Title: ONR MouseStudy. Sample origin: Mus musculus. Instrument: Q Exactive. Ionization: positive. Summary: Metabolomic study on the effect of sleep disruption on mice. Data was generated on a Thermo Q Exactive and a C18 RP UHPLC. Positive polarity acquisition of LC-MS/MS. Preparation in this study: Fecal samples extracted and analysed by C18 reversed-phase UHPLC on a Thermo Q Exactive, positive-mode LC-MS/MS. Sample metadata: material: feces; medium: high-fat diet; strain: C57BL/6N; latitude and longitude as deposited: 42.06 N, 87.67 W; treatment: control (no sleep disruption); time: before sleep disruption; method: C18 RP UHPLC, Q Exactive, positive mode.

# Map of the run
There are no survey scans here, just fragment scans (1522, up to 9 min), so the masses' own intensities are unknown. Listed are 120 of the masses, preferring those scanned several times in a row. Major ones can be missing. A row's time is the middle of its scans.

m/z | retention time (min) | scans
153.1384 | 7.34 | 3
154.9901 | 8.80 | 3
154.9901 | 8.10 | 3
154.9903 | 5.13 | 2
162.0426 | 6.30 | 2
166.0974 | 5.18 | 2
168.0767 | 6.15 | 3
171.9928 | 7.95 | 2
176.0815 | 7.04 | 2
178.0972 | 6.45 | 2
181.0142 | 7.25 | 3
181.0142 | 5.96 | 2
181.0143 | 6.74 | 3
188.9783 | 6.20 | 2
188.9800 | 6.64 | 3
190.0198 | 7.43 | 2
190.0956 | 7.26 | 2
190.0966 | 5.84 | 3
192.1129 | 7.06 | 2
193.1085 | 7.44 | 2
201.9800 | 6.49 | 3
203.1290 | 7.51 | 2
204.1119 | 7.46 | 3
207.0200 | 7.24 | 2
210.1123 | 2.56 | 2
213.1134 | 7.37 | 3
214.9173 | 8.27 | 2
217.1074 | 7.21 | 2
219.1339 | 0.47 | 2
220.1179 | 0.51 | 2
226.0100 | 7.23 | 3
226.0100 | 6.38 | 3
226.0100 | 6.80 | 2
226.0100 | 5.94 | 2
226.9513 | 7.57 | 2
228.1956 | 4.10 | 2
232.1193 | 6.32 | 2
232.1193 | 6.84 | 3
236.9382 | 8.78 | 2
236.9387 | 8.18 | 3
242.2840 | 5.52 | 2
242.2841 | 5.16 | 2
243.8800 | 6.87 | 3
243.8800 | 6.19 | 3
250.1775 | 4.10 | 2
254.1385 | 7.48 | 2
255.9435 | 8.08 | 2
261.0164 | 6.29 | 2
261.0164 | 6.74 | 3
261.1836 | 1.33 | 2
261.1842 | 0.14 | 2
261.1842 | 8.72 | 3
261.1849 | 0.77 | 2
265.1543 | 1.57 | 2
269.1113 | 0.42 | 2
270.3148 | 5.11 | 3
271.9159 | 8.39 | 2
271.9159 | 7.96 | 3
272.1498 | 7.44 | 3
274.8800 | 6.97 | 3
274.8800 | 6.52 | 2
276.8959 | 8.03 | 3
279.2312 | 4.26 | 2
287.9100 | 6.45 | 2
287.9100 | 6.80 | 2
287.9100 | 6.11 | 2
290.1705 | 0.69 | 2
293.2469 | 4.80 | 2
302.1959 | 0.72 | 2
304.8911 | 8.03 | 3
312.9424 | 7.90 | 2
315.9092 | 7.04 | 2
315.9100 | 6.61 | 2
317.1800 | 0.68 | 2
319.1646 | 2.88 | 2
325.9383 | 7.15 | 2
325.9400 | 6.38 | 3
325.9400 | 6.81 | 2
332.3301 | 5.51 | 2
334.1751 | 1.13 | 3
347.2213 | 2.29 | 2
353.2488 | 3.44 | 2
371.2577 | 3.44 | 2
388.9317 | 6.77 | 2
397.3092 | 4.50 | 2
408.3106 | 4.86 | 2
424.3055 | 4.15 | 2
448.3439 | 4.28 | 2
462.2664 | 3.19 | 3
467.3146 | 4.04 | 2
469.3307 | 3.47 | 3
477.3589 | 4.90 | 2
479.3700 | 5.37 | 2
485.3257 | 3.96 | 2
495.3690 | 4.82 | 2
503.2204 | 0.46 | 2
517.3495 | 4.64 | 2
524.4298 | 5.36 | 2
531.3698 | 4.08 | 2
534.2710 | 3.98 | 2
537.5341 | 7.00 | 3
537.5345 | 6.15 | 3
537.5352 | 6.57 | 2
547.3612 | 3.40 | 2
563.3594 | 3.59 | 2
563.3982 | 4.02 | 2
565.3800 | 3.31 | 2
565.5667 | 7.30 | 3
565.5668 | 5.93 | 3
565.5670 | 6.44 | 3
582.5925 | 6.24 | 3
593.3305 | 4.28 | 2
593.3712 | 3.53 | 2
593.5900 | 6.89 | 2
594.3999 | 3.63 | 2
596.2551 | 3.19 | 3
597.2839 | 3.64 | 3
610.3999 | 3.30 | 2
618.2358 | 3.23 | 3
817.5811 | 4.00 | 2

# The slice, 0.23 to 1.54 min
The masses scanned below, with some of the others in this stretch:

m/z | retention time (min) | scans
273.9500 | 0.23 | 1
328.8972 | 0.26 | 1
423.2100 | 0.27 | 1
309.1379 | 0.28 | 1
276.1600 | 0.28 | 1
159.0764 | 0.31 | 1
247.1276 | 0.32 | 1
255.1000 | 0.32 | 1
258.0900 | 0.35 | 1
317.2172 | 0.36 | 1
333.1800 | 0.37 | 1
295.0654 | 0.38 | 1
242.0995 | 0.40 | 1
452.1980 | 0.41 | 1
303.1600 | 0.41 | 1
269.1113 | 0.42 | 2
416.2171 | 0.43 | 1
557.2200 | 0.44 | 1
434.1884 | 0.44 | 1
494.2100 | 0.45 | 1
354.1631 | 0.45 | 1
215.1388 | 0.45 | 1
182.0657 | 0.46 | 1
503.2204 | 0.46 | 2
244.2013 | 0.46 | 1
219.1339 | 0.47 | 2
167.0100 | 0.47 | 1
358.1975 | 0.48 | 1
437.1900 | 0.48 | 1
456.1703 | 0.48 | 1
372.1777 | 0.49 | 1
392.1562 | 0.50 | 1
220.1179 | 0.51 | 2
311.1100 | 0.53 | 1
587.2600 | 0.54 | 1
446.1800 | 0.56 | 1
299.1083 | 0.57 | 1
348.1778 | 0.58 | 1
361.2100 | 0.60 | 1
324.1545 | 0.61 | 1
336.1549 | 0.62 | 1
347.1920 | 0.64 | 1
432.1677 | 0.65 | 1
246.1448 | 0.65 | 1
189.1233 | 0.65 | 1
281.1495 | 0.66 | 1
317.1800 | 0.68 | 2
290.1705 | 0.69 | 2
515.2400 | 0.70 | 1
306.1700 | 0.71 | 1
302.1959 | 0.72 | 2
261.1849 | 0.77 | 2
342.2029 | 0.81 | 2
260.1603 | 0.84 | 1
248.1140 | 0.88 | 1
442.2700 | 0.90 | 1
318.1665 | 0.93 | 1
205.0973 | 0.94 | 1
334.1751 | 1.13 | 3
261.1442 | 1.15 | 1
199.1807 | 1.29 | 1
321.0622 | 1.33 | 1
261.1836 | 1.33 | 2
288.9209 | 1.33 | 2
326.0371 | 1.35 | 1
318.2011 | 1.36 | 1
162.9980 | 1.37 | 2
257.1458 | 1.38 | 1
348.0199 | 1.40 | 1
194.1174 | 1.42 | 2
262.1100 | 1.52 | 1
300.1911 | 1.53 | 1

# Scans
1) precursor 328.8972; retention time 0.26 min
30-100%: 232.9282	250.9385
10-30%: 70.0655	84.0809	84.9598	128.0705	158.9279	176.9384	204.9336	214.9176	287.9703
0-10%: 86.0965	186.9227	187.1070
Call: Reads as inorganic or metal-containing ion.

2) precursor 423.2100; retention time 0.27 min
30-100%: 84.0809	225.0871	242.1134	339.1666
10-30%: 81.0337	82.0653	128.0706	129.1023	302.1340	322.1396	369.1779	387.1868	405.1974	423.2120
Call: Ion C16H31N4O9+, likely [M+H]+ of C16H30N4O9; structure open. Likely class: Carboxylic acids and derivatives.
Ranked candidates for C16H30N4O9 [M+H]+: NC(=O)CC(NC(=O)C(N)CCCCNCC(=O)C(O)C(O)C(O)CO)C(=O)O (in silico) 0.17 | something else 0.83
Peaks: 81.0337 C5H5O+ | 82.0653 C5H8N+ | 84.0809 C5H10N+ | 128.0706 C6H10NO2+ | 129.1023 C6H13N2O+ | 225.0871 C10H13N2O4+ | 242.1134 C10H16N3O4+ | 302.1340 C12H20N3O6+ | 322.1396 C15H20N3O5+ | 369.1779 C16H25N4O6+ loss of 3 H2O | 387.1868 C16H27N4O7+ loss of 2 H2O | 405.1974 C16H29N4O8+ loss of H2O | 423.2120 C16H31N4O9+ (precursor)

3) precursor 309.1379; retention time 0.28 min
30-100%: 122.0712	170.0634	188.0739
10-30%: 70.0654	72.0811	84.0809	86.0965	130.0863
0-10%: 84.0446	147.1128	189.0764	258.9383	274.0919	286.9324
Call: Tentatively Cc1ncc(C[n+]2c(CCO)sc(CCO)c2C)c(N)n1 (C14H21N4O2S, [M]+). Likely class: Diazines.
Ranked candidates for C14H21N4O2S [M]+: Cc1ncc(C[n+]2c(CCO)sc(CCO)c2C)c(N)n1 0.53 | Cc1ncc(C[n+]2c(C(C)O)sc(CCO)c2C)c(N)n1 0.03 | something else 0.44
Peaks: 70.0654 C4H8N+ | 72.0811 C4H10N+ | 84.0446 C4H6NO+ | 84.0809 C5H10N+ | 86.0965 C5H12N+ | 122.0712 C6H8N3+ | 130.0863 C6H12NO2+ | 147.1128 C6H15N2O2+ | 170.0634 C8H12NOS+ | 188.0739 C8H14NO2S+

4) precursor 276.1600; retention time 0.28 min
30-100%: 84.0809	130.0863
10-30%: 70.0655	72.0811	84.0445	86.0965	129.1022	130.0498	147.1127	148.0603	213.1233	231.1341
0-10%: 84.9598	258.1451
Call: Tentative composition C16H22NO3+.
Peaks: 70.0655 C4H8N+ | 72.0811 C4H10N+ | 84.0445 C4H6NO+ | 84.0809 C5H10N+ | 86.0965 C5H12N+ | 130.0498 C5H8NO3+ | 130.0863 C6H12NO2+

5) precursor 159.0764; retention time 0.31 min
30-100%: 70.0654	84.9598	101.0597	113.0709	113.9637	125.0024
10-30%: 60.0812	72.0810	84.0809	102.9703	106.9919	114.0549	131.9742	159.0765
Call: Ion C6H11N2O3+, likely [M+H]+ of C6H10N2O3; structure open. Some main peaks are unassigned, so the spectrum may be mixed.

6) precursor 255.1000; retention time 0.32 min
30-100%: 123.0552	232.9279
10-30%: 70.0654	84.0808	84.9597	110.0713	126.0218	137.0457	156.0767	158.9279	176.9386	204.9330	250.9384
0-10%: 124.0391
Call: Small ions: 84.0808 C5H10N+, 70.0654 C4H8N+. Often a marker: 84.0808 (lysine or pipecolate immonium); isomers are possible.

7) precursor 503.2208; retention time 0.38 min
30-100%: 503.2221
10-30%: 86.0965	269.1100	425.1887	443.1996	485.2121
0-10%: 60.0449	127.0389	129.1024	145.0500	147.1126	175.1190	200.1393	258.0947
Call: Neutral losses: H2O to 485.2121, C2H4O2 to 443.1996. Small ions: 147.1126 C6H15N2O2+, 86.0965 C5H12N+, 60.0449 C2H6NO+. Often a marker: 86.0965 (leucine or isoleucine immonium); isomers are possible.

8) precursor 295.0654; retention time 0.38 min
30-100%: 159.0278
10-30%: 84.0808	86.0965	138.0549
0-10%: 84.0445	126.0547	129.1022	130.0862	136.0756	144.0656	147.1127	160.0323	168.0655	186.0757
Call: Small ions: 144.0656 C6H10NO3+, 86.0965 C5H12N+, 84.0808 C5H10N+.

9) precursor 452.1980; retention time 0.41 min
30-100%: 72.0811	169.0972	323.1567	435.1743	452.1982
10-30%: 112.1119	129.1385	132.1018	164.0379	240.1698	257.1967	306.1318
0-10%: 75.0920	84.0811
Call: Tentative composition C17H34N5O5S2+. Another ion of the same compound would help confirm this.
Peaks: 72.0811 C4H10N+ | 75.0920 C3H11N2+ | 84.0811 C5H10N+ | 112.1119 C7H14N+ | 129.1385 C7H17N2+ | 132.1018 C6H14NO2+ | 164.0379 C5H10NO3S+ | 169.0972 C8H13N2O2+ | 240.1698 C12H22N3O2+ | 257.1967 C12H25N4O2+ | 323.1567 C12H27N4O2S2+ | 435.1743 C17H31N4O5S2+ loss of NH3 | 452.1982 C17H34N5O5S2+ (precursor)

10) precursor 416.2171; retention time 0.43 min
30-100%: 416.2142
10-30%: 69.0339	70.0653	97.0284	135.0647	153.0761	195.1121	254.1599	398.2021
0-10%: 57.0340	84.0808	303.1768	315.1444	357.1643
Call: Small ions: 84.0808 C5H10N+, 70.0653 C4H8N+, 69.0339 C4H5O+, 57.0340 C3H5O+. Often a marker: 84.0808 (lysine or pipecolate immonium), 70.0653 (proline immonium); isomers are possible.

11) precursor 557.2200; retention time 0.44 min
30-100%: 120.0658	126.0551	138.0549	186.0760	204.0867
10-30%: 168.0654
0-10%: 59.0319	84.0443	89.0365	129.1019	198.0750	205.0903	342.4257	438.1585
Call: Small ions: 120.0658 C4H10NO3+, 84.0443 C4H6NO+.

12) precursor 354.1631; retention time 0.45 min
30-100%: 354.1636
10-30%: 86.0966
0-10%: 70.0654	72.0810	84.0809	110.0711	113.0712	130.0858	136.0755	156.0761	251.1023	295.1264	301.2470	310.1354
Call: Small ions: 156.0761 C6H10N3O2+, 113.0712 C5H9N2O+, 86.0966 C5H12N+, 84.0809 C5H10N+, 72.0810 C4H10N+, 70.0654 C4H8N+. Often a marker: 86.0966 (leucine or isoleucine immonium), 84.0809 (lysine or pipecolate immonium), 70.0654 (proline immonium); isomers are possible.

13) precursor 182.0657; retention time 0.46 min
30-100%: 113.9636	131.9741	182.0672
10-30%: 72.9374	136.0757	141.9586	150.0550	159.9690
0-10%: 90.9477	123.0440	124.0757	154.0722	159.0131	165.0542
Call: Tentative composition C6H8N5O2+. The call may need more than this one scan. Some main peaks are unassigned, so the spectrum may be mixed.

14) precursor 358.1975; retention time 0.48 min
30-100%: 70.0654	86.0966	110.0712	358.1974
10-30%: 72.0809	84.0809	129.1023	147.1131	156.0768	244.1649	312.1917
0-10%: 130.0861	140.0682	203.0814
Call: Ion C16H28N3O6+, likely [M+H]+ of C16H27N3O6; structure open.
Peaks: 70.0654 C4H8N+ | 72.0809 C4H10N+ | 84.0809 C5H10N+ | 86.0966 C5H12N+ | 110.0712 C5H8N3+ | 129.1023 C6H13N2O+ | 130.0861 C6H12NO2+ | 147.1131 C6H15N2O2+ | 156.0768 C6H10N3O2+ | 244.1649 C11H22N3O3+ | 312.1917 C15H26N3O4+ loss of CH2O2 | 358.1974 C16H28N3O6+ (precursor)

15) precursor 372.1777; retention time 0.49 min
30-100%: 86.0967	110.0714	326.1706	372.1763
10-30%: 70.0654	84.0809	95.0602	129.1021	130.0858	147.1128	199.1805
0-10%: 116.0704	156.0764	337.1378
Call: Small ions: 156.0764 C6H10N3O2+, 116.0704 C5H10NO2+, 95.0602 C5H7N2+, 86.0967 C5H12N+, 84.0809 C5H10N+, 70.0654 C4H8N+. Often a marker: 86.0967 (leucine or isoleucine immonium), 84.0809 (lysine or pipecolate immonium), 70.0654 (proline immonium); isomers are possible. Tentative formulas, best first: C17H30N3O2S2+ 0.31; C16H26N3O7+ 0.26.

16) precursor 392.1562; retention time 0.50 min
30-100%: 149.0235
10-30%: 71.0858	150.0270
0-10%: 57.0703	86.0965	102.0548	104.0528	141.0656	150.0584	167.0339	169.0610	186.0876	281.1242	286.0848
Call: Small ions: 141.0656 C6H9N2O2+, 102.0548 C4H8NO2+, 86.0965 C5H12N+, 71.0858 C5H11+, 57.0703 C4H9+. Tentative formulas, best first: C17H22N5O6+ 0.22.

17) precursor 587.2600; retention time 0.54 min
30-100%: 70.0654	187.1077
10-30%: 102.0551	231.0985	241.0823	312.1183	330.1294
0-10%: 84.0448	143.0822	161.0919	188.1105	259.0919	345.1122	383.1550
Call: Small ions: 102.0551 C4H8NO2+, 70.0654 C4H8N+. Often a marker: 70.0654 (proline immonium); isomers are possible.

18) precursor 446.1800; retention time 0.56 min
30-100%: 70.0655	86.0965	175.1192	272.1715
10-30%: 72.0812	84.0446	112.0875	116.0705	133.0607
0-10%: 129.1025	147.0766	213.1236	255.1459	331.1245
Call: Small ions: 129.1025 C6H13N2O+, 116.0705 C5H10NO2+, 86.0965 C5H12N+, 84.0446 C4H6NO+, 72.0812 C4H10N+, 70.0655 C4H8N+. Often a marker: 86.0965 (leucine or isoleucine immonium), 70.0655 (proline immonium); isomers are possible.

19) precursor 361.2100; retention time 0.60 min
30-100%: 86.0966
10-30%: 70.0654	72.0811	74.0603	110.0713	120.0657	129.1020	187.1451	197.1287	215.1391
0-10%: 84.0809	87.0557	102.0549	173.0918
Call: Tentatively Leu-Gln-Thr, CC(C)CC(N)C(=O)NC(CCC(N)=O)C(=O)NC(C(=O)O)C(C)O or a related isomer (C15H28N4O6, [M+H]+).
Ranked candidates for C15H28N4O6 [M+H]+: Leu-Gln-Thr, CC(C)CC(N)C(=O)NC(CCC(N)=O)C(=O)NC(C(=O)O)C(C)O 0.33 | Leu-Thr-Gln, CC(C)CC(N)C(=O)NC(C(=O)NC(CCC(N)=O)C(=O)O)C(C)O 0.05 | Ile-Gln-Thr, CCC(C)C(N)C(=O)NC(CCC(N)=O)C(=O)NC(C(=O)O)C(C)O 0.05 | something else 0.57
Peaks: 70.0654 C4H8N+ | 72.0811 C4H10N+ | 74.0603 C3H8NO+ | 84.0809 C5H10N+ | 86.0966 C5H12N+ | 87.0557 C3H7N2O+ | 102.0549 C4H8NO2+ | 110.0713 C5H8N3+ | 120.0657 C4H10NO3+ | 129.1020 C6H13N2O+ | 173.0918 C7H13N2O3+ | 187.1451 C9H19N2O2+ | 197.1287 C10H17N2O2+ | 215.1391 C10H19N2O3+

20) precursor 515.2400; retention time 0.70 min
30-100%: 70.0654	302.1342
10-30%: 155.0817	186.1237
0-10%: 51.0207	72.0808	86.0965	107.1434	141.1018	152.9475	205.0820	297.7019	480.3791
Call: Small ions: 86.0965 C5H12N+, 72.0808 C4H10N+, 70.0654 C4H8N+. Often a marker: 70.0654 (proline immonium); isomers are possible.

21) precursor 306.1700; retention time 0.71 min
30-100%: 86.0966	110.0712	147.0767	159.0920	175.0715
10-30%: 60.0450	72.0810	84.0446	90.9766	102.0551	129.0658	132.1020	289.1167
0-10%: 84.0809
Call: Tentative composition C18H20N5+. The call may need more than this one scan. Some main peaks are unassigned, so the spectrum may be mixed.

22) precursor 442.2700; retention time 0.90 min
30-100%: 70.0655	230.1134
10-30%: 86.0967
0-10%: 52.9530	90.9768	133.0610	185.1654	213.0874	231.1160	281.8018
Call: Tentative composition C25H36N3O4+. The call may need more than this one scan.
Peaks: 70.0655 C4H8N+ | 86.0967 C5H12N+ | 133.0610 C4H9N2O3+ | 185.1654 C10H21N2O+ | 213.0874 C9H13N2O4+ | 230.1134 C9H16N3O4+

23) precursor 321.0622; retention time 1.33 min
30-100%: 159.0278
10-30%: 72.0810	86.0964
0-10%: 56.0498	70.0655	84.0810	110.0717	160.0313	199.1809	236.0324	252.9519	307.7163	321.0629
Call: Tentatively 5'-Methylthioinosine, CSCC1OC(n2cnc3c(=O)[nH]cnc32)C(O)C1O (C11H14N4O4S, [M+Na]+).
Ranked candidates for C11H14N4O4S [M+Na]+: 5'-Methylthioinosine, CSCC1OC(n2cnc3c(=O)[nH]cnc32)C(O)C1O 0.53 | CC1(n2cnc3c(=O)[nH]cnc32)OC(CO)C(O)C1S 0.05 | CSC1OC(Cn2cnc3c(=O)[nH]cnc32)C(O)C1O 0.04 | something else 0.38
Peaks: 72.0810 C4H10N+ | 86.0964 C5H12N+ | 159.0278 C5H4N4NaO+ | 321.0629 C11H14N4NaO4S+ (precursor)

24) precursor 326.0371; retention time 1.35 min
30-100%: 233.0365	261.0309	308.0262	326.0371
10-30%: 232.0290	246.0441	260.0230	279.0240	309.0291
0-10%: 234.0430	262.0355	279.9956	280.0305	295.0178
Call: [M+H]+ of C11H11N5O3S2, probably Urothion, CSc1c(C(O)CO)sc2nc3nc(N)[nH]c(=O)c3nc12. Likely class: Pteridines and derivatives.
Ranked candidates for C11H11N5O3S2 [M+H]+: Urothion, CSc1c(C(O)CO)sc2nc3nc(N)[nH]c(=O)c3nc12 0.77 | something else 0.23
Peaks: 232.0290 C9H6N5OS+ loss of C2H6O2S | 234.0430 C9H8N5OS+ loss of C2H4O2S | 246.0441 C10H8N5OS+ loss of CH4O2S | 260.0230 C10H6N5O2S+ | 261.0309 C10H7N5O2S+• | 279.0240 C10H9N5OS2+• | 279.9956 C9H6N5O2S2+ loss of C2H6O | 280.0305 C10H10N5OS2+ loss of CH2O2 | 295.0178 C10H9N5O2S2+• | 308.0262 C11H10N5O2S2+ loss of H2O | 326.0371 C11H12N5O3S2+ (precursor)

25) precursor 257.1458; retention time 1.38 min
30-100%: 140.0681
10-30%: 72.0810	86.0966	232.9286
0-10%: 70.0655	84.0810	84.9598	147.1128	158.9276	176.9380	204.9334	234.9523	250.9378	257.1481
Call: Tentative composition C10H22N2NaO4+. The call may need more than this one scan.
Peaks: 72.0810 C4H10N+ | 84.0810 C5H10N+ | 86.0966 C5H12N+ | 140.0681 C5H11NNaO2+ | 147.1128 C6H15N2O2+ | 257.1481 C10H22N2NaO4+ (precursor)

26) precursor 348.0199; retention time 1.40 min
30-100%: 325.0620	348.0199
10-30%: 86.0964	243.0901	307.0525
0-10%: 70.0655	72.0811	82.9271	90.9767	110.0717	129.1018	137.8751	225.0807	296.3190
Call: Comes out with scan 24, and the two masses fit one molecule, C11H11N5O3S2, as [M+H]+ there and [M+Na]+ here. So this ion is probably C11H11N5NaO3S2+.

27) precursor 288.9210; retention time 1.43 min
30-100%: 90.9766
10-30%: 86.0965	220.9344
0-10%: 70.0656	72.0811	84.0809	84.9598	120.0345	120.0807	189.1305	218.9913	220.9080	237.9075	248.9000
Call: Reads as inorganic or metal-containing ion.

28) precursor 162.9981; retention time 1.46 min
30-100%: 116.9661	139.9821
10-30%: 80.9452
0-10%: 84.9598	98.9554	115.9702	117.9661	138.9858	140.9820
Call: Reads as inorganic or metal-containing ion.

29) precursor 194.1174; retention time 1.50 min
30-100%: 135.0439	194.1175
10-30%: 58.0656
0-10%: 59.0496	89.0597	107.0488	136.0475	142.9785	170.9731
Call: Ion C11H16NO2+, likely [M]+ of C11H16NO2; structure open.
Ranked candidates for C11H16NO2 [M]+: (4-carboxyphenyl)methyl-trimethylazanium, C[N+](C)(C)Cc1ccc(C(=O)O)cc1 0.56 | (3-carboxyphenyl)methyl-trimethylazanium, C[N+](C)(C)Cc1cccc(C(=O)O)c1 0.06 | something else 0.38
Peaks: 58.0656 C3H8N+ | 59.0496 C3H7O+ | 107.0488 C7H7O+ loss of C4H9NO | 135.0439 C8H7O2+ loss of C3H9N | 194.1175 C11H16NO2+ (precursor)

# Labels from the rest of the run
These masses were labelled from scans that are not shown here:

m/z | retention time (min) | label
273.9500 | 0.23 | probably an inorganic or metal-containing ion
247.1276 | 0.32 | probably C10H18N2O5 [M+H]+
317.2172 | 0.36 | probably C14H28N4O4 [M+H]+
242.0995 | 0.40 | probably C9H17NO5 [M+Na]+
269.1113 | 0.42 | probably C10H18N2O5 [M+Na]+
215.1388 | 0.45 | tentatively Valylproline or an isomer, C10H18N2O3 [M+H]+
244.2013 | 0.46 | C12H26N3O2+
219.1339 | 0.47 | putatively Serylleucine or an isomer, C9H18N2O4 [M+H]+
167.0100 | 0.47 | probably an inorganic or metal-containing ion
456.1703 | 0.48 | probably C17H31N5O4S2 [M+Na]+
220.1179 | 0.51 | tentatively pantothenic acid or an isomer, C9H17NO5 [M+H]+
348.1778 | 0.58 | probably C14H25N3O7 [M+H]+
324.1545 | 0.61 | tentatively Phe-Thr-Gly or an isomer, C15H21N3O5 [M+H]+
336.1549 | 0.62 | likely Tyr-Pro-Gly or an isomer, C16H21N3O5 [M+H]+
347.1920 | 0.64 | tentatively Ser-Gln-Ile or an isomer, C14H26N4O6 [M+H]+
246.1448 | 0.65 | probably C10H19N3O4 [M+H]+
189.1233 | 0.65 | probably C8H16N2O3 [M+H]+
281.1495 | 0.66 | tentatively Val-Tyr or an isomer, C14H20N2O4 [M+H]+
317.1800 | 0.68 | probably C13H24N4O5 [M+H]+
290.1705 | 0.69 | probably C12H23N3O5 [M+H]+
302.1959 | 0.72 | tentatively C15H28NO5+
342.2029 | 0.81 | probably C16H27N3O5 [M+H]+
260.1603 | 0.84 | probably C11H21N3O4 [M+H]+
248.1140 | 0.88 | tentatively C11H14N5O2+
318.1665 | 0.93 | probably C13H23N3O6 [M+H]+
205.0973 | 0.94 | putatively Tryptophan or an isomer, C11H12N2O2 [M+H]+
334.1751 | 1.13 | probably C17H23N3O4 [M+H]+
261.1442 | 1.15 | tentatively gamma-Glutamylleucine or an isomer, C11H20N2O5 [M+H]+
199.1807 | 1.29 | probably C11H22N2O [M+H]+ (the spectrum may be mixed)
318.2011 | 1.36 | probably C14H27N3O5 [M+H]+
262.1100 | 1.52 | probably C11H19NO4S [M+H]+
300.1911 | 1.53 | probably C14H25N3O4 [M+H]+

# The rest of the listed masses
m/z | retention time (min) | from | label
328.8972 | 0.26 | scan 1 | probably an inorganic or metal-containing ion
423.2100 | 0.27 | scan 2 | probably C16H30N4O9 [M+H]+
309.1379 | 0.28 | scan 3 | tentatively Cc1ncc(C[n+]2c(CCO)sc(CCO)c2C)c(N)n1, C14H21N4O2S [M]+
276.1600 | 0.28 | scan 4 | tentatively C16H22NO3+
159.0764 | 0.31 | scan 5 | probably C6H10N2O3 [M+H]+ (the spectrum may be mixed)
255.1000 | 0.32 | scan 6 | no label
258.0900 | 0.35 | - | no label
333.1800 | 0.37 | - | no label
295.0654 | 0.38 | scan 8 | no label
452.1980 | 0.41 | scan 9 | tentatively C17H34N5O5S2+
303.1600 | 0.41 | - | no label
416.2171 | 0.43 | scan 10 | no label
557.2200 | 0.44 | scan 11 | no label
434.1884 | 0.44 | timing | probably [M+H]+ of the molecule that gives 456.1703 (C17H31N5O4S2)
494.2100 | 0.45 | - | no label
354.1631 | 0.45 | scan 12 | no label
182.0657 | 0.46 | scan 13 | tentatively C6H8N5O2+ (the spectrum may be mixed)
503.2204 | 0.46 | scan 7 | no label
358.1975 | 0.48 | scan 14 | probably C16H27N3O6 [M+H]+
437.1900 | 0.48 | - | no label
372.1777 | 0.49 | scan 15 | no label
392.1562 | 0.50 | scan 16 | no label
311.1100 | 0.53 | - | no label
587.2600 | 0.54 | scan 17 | no label
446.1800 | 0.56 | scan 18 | no label
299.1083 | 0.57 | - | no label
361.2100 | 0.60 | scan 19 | tentatively Leu-Gln-Thr or an isomer, C15H28N4O6 [M+H]+
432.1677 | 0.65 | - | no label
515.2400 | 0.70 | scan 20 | no label
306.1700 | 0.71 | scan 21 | tentatively C18H20N5+ (the spectrum may be mixed)
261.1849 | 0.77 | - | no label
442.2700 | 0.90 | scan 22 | tentatively C25H36N3O4+
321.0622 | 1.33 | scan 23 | tentatively 5'-Methylthioinosine, C11H14N4O4S [M+Na]+
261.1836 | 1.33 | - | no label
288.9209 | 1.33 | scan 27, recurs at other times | probably an inorganic or metal-containing ion (perhaps background, or a peak's tail)
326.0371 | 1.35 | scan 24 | likely Urothion, C11H11N5O3S2 [M+H]+
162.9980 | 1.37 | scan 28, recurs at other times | probably an inorganic or metal-containing ion (perhaps background, or a peak's tail)
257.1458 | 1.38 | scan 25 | tentatively C10H22N2NaO4+
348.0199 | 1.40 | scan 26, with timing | probably [M+Na]+ of the molecule that gives 326.0371 (likely Urothion)
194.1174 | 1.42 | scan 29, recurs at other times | probably C11H16NO2 [M]+ (perhaps background, or a peak's tail)

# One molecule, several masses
- At 0.48 min, 2 masses probably come from one molecule, C17H31N5O4S2: 456.1703 [M+Na]+ and 434.1884 [M+H]+.
- At 1.35 min, 2 masses probably come from one molecule, likely Urothion (C11H11N5O3S2): 326.0371 [M+H]+ and 348.0199 [M+Na]+.